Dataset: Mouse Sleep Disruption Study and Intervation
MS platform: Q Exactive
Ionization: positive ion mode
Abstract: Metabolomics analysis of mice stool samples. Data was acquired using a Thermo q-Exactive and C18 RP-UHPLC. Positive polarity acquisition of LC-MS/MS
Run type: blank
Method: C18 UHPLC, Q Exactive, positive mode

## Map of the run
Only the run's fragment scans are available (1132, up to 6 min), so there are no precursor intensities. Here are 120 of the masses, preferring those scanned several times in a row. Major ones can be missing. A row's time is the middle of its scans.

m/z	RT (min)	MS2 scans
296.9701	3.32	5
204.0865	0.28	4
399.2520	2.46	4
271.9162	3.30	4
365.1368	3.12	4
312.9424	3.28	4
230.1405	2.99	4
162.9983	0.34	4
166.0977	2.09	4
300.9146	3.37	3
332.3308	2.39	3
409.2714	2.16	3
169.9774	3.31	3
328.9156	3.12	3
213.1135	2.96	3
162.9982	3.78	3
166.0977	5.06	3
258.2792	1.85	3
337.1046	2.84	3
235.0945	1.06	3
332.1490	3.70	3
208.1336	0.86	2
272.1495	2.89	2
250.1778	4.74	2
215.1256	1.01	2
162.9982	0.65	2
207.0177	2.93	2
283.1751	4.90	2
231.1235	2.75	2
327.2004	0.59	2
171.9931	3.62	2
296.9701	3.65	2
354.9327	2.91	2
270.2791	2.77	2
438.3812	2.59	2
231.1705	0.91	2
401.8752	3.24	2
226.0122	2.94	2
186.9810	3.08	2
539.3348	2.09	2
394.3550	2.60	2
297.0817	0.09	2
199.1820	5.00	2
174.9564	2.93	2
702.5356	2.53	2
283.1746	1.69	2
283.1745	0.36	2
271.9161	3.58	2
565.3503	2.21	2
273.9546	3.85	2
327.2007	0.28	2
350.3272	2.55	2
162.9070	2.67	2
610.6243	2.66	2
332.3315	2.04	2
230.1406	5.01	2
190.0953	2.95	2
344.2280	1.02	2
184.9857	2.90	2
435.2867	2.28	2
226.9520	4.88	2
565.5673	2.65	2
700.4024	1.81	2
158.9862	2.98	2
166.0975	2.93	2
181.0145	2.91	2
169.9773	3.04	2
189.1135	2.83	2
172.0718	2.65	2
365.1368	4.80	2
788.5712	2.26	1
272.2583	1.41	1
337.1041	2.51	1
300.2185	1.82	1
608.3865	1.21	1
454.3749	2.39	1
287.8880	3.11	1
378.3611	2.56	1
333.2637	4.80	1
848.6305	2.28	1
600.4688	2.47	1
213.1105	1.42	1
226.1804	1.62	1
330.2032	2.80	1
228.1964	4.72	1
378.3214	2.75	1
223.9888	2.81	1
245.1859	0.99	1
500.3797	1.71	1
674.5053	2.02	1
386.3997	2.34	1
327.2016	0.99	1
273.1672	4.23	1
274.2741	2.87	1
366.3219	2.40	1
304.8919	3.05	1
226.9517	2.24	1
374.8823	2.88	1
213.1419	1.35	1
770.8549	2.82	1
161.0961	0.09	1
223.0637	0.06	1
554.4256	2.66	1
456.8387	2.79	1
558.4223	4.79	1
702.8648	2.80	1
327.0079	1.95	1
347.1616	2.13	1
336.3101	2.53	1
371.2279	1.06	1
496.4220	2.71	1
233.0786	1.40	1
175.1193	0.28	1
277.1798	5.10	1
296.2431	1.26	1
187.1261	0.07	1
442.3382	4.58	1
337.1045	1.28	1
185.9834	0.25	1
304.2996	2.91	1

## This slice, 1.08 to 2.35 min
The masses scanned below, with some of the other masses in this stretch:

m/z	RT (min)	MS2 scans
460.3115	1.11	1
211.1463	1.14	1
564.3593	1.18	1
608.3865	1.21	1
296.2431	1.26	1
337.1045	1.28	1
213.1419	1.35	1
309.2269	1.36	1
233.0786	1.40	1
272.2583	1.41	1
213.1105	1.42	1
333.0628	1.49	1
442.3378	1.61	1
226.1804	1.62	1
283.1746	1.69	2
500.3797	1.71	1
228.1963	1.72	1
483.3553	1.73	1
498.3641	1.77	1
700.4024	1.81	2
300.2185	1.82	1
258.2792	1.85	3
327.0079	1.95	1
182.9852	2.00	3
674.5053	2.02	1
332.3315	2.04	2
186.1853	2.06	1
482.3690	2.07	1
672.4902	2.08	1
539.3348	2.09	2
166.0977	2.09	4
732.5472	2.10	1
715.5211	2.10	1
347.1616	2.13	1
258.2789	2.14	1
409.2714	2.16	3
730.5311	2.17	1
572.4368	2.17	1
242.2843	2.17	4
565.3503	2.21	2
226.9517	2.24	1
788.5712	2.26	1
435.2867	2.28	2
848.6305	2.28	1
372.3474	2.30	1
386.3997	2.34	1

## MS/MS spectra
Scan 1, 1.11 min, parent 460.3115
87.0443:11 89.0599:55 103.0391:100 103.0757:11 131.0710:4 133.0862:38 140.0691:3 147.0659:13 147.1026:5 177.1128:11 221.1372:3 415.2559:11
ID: Likely formula C20H42O10 ([M+NH4]+, ion C20H46NO10+). Class: Organooxygen compounds.
Peak assignments:
87.0443 C4H7O2+
89.0599 C4H9O2+
103.0391 C4H7O3+
103.0757 C5H11O2+
131.0710 C6H11O3+
133.0862 C6H13O3+
147.0659 C6H11O4+
147.1026 C7H15O3+
177.1128 C8H17O4+
415.2559 C18H39O10+ (loss of C2H7N)
Possible structures for C20H42O10 [M+NH4]+ (probability):
PEG-10EO, CCOCCOCCOCCOCCOCCOCCOCCOCCOCCO, p=12%
not listed, p=88%

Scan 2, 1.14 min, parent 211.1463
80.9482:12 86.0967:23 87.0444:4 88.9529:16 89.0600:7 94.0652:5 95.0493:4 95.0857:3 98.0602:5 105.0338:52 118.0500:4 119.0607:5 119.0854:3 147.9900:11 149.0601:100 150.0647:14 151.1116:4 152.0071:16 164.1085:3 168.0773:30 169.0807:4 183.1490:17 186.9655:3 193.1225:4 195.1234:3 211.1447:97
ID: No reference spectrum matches. No formula scored well. By mass alone: 89.0600 C4H9O2+, 86.0967 C5H12N+. Often a marker: 86.0967 (leucine or isoleucine immonium); isomers are possible.

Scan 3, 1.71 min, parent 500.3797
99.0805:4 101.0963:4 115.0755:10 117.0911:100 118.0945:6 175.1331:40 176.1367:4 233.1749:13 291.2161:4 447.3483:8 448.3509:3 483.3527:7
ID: [M+NH4]+ of C24H50O9: PPG (8), CC(O)COC(C)COC(C)COC(C)COC(C)COC(C)COC(C)COC(C)CO, or an isomer much like it. Class: Organooxygen compounds.
Peak assignments:
115.0755 C6H11O2+
117.0911 C6H13O2+
175.1331 C9H19O3+
233.1749 C12H25O4+
483.3527 C24H51O9+ (loss of NH3)
Possible structures for C24H50O9 [M+NH4]+ (probability):
PPG (8), CC(O)COC(C)COC(C)COC(C)COC(C)COC(C)COC(C)COC(C)CO, p=47%
OCCCOCCCOCCCOCCCOCCCOCCCOCCCOCCCO, p=5%
CC(O)COC(C)COC(C)COC(C)COCC(C)OCC(C)OCC(C)OCC(C)O, p=4%
not listed, p=44%

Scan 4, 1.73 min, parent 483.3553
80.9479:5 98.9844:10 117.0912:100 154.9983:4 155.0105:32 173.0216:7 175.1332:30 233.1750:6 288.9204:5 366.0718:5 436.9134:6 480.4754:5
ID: Elutes with scan 3, and together they fit one molecule, C24H50O9, as [M+NH4]+ there and [M+H]+ here. So this ion is probably C24H51O9+.
Peak assignments:
117.0912 C6H13O2+
175.1332 C9H19O3+
233.1750 C12H25O4+

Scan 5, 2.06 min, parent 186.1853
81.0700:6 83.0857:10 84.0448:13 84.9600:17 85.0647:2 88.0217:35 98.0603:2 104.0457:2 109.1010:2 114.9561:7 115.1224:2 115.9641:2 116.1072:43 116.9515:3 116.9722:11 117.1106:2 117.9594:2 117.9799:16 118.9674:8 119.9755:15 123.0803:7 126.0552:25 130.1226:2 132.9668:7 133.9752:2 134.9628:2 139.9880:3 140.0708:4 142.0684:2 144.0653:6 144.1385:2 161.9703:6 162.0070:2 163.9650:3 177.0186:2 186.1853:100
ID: Likely formula C11H23NO ([M+H]+, ion C11H24NO+).

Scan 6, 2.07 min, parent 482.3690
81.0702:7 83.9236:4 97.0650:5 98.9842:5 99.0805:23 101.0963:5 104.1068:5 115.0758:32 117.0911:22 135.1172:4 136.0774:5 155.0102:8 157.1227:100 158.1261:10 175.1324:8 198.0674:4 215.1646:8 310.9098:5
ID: Likely formula C24H48O8 ([M+NH4]+, ion C24H52NO8+).
Peak assignments:
81.0702 C6H9+
97.0650 C6H9O+
99.0805 C6H11O+
101.0963 C6H13O+
115.0758 C6H11O2+
117.0911 C6H13O2+
135.1172 C10H15+
157.1227 C9H17O2+
175.1324 C9H19O3+
215.1646 C12H23O3+
Possible structures for C24H48O8 [M+NH4]+ (probability):
C=CCOCC(C)OCC(C)OCC(C)OCC(C)OCC(C)OCC(C)OCC(C)O (in silico), p=18%
C=CCOC(C)COC(C)COC(C)COC(C)COC(C)COC(C)COC(C)CO (in silico), p=3%
not listed, p=79%

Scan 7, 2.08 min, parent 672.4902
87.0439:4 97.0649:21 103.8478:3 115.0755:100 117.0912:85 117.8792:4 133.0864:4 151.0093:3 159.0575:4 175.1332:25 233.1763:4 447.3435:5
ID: Likely formula C33H66O12 ([M+NH4]+, ion C33H70NO12+).
Peak assignments:
87.0439 C4H7O2+
97.0649 C6H9O+
115.0755 C6H11O2+
117.0912 C6H13O2+
133.0864 C6H13O3+
175.1332 C9H19O3+
Possible structures for C33H66O12 [M+NH4]+ (probability):
CC(O)COC(C)COC(C)COC(C)COC(C)COC(C)COC(C)COC(C)COC(C)COC(C)COCC1CO1 (in silico), p=13%
not listed, p=87%

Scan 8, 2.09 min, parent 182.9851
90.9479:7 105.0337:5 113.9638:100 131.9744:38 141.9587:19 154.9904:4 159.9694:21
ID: Likely inorganic or metal-containing ion.

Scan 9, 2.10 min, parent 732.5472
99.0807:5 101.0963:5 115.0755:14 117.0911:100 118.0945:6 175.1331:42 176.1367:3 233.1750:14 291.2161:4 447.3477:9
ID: [M+NH4]+ of C36H74O13; best candidate, uncertain: PPG (12), CC(O)COC(C)COC(C)COC(C)COC(C)COC(C)COC(C)COC(C)COC(C)COC(C)COC(C)COC(C)CO.
Peak assignments:
99.0807 C6H11O+
101.0963 C6H13O+
115.0755 C6H11O2+
117.0911 C6H13O2+
175.1331 C9H19O3+
233.1750 C12H25O4+
Possible structures for C36H74O13 [M+NH4]+ (probability):
PPG (12), CC(O)COC(C)COC(C)COC(C)COC(C)COC(C)COC(C)COC(C)COC(C)COC(C)COC(C)COC(C)CO, p=68%
OCCCOCCCOCCCOCCCOCCCOCCCOCCCOCCCOCCCOCCCOCCCOCCCO, p=5%
not listed, p=27%

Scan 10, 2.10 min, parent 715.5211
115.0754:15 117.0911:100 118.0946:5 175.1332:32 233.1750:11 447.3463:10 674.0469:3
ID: Appears at about the same time as scan 9, and the two masses fit one molecule, C36H74O13, as [M+NH4]+ there and [M+H]+ here. [M+H]+ of C36H74O13; best candidate, uncertain: PPG (12), CC(O)COC(C)COC(C)COC(C)COC(C)COC(C)COC(C)COC(C)COC(C)COC(C)COC(C)COC(C)CO. Class: Organooxygen compounds.
Peak assignments:
115.0754 C6H11O2+
117.0911 C6H13O2+
175.1332 C9H19O3+
233.1750 C12H25O4+
Possible structures for C36H74O13 [M+H]+ (probability):
PPG (12), CC(O)COC(C)COC(C)COC(C)COC(C)COC(C)COC(C)COC(C)COC(C)COC(C)COC(C)COC(C)CO, p=68%
not listed, p=32%

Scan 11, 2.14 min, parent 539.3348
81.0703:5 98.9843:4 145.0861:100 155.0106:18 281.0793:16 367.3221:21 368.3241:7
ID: Best ion formula, uncertain: C26H52O9P+.
Peak assignments:
81.0703 C6H9+
98.9843 H4O4P+
145.0861 C7H13O3+
155.0106 C3H8O5P+
367.3221 C23H43O3+

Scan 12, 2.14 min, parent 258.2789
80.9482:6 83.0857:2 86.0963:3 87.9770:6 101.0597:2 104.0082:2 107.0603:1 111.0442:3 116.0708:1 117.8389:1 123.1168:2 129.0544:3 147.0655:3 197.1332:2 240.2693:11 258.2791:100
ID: The ion is C16H36NO+.

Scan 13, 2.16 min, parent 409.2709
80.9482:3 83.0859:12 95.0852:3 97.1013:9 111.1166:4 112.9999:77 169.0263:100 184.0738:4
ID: Likely formula C20H41O6P ([M+H]+, ion C20H42O6P+).
Peak assignments:
83.0859 C6H11+
97.1013 C7H13+
112.9999 CH6O4P+
169.0263 C4H10O5P+
Possible structures for C20H41O6P [M+H]+ (probability):
CCCCCCCCCCCCCCCC1OCC(COP(=O)(O)OC)O1 (in silico), p=19%
not listed, p=81%

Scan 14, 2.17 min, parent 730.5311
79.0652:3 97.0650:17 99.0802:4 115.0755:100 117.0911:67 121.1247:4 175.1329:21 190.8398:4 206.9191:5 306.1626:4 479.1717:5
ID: Likely formula C36H72O13 ([M+NH4]+, ion C36H76NO13+).
Peak assignments:
97.0650 C6H9O+
99.0802 C6H11O+
115.0755 C6H11O2+
117.0911 C6H13O2+
175.1329 C9H19O3+
Possible structures for C36H72O13 [M+NH4]+ (probability):
CC(O)COC(C)COC(C)COC(C)COC(C)COC(C)COC(C)COC(C)COC(C)COC(C)COC(C)COCC1CO1 (in silico), p=11%
not listed, p=89%

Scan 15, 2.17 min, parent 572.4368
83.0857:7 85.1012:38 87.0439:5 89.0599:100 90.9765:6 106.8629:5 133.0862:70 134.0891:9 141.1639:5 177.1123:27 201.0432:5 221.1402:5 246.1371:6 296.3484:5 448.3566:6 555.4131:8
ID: Tentatively CCCCCCCCCCOCCOCCOCCOCCOCCOCCOCCOCCOCCO or a related isomer (C28H58O10, [M+NH4]+). Class: Organooxygen compounds.
Peak assignments:
83.0857 C6H11+
85.1012 C6H13+
87.0439 C4H7O2+
89.0599 C4H9O2+
133.0862 C6H13O3+
141.1639 C10H21+
177.1123 C8H17O4+
221.1402 C10H21O5+
555.4131 C28H59O10+ (loss of NH3)
Possible structures for C28H58O10 [M+NH4]+ (probability):
CCCCCCCCCCOCCOCCOCCOCCOCCOCCOCCOCCOCCO, p=31%
CC(C)CCCCCCCOCCOCCOCCOCCOCCOCCOCCOCCOCCO, p=4%
not listed, p=65%

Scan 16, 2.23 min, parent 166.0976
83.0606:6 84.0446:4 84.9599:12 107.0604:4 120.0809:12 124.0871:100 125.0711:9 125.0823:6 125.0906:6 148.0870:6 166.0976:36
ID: Likely formula C8H11N3O ([M+H]+, ion C8H12N3O+).
Peak assignments:
83.0606 C4H7N2+ (loss of C4H5NO)
124.0871 C6H10N3+ (loss of C2H2O)
125.0711 C6H9N2O+ (loss of C2H3N)
148.0870 C8H10N3+ (loss of H2O)
166.0976 C8H12N3O+ precursor

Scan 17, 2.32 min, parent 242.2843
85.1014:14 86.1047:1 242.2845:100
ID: The ion is C16H36N+. Class: Organonitrogen compounds.
Peak assignments:
85.1014 C6H13+
242.2845 C16H36N+ precursor

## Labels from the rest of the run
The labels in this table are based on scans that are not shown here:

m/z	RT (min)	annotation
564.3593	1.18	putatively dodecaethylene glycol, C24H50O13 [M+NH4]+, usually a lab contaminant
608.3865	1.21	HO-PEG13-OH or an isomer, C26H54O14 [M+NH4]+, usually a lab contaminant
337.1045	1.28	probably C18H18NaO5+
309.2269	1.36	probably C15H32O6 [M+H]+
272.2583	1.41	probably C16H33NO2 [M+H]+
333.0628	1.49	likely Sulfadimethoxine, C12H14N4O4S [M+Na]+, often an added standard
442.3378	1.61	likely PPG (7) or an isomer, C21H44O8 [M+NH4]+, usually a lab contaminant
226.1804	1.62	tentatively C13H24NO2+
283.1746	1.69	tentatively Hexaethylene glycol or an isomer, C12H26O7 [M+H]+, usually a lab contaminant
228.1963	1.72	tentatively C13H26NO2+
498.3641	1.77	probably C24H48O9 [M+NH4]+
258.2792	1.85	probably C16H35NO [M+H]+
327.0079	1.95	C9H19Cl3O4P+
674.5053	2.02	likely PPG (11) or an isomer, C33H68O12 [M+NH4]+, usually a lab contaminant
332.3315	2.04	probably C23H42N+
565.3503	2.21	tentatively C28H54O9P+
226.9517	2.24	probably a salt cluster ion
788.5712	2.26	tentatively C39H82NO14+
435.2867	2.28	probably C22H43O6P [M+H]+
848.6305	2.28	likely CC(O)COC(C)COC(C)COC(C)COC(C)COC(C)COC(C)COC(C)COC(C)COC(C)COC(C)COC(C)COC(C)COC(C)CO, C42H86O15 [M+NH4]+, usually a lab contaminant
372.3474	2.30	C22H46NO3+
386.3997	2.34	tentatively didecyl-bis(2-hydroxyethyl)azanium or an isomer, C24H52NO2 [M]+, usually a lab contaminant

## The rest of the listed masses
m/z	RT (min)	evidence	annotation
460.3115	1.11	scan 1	probably C20H42O10 [M+NH4]+
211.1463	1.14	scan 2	unassigned
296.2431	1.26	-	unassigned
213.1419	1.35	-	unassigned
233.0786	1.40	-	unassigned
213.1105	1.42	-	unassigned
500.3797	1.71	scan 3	PPG (8) or an isomer, C24H50O9 [M+NH4]+, usually a lab contaminant
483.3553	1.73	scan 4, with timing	probably [M+H]+ of the molecule that gives 500.3797 (PPG (8) or an isomer), usually a lab contaminant
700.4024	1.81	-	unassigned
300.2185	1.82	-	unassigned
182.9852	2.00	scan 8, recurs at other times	probably an inorganic or metal-containing ion (perhaps background, or a peak's tail)
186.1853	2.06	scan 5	probably C11H23NO [M+H]+
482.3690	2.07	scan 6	probably C24H48O8 [M+NH4]+
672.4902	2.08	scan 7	probably C33H66O12 [M+NH4]+
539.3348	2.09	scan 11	tentatively C26H52O9P+
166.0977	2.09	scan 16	probably C8H11N3O [M+H]+
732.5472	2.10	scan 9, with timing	probably [M+NH4]+ of the molecule that gives 715.5211 (tentatively PPG (12)), usually a lab contaminant
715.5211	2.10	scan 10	tentatively PPG (12), C36H74O13 [M+H]+, usually a lab contaminant
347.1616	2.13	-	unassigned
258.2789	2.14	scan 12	probably C16H36NO+
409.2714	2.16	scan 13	probably C20H41O6P [M+H]+
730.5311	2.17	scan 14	probably C36H72O13 [M+NH4]+
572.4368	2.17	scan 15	tentatively CCCCCCCCCCOCCOCCOCCOCCOCCOCCOCCOCCOCCO or an isomer, C28H58O10 [M+NH4]+, usually a lab contaminant
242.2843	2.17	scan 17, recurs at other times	C16H36N+ (perhaps background, or a peak's tail)

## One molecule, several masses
- At 1.71 min, 2 masses probably come from one molecule, PPG (8) or an isomer (C24H50O9), usually a lab contaminant: 500.3797 [M+NH4]+ and 483.3553 [M+H]+.
- At 2.10 min, 2 masses probably come from one molecule, tentatively PPG (12) (C36H74O13), usually a lab contaminant: 715.5211 [M+H]+ and 732.5472 [M+NH4]+.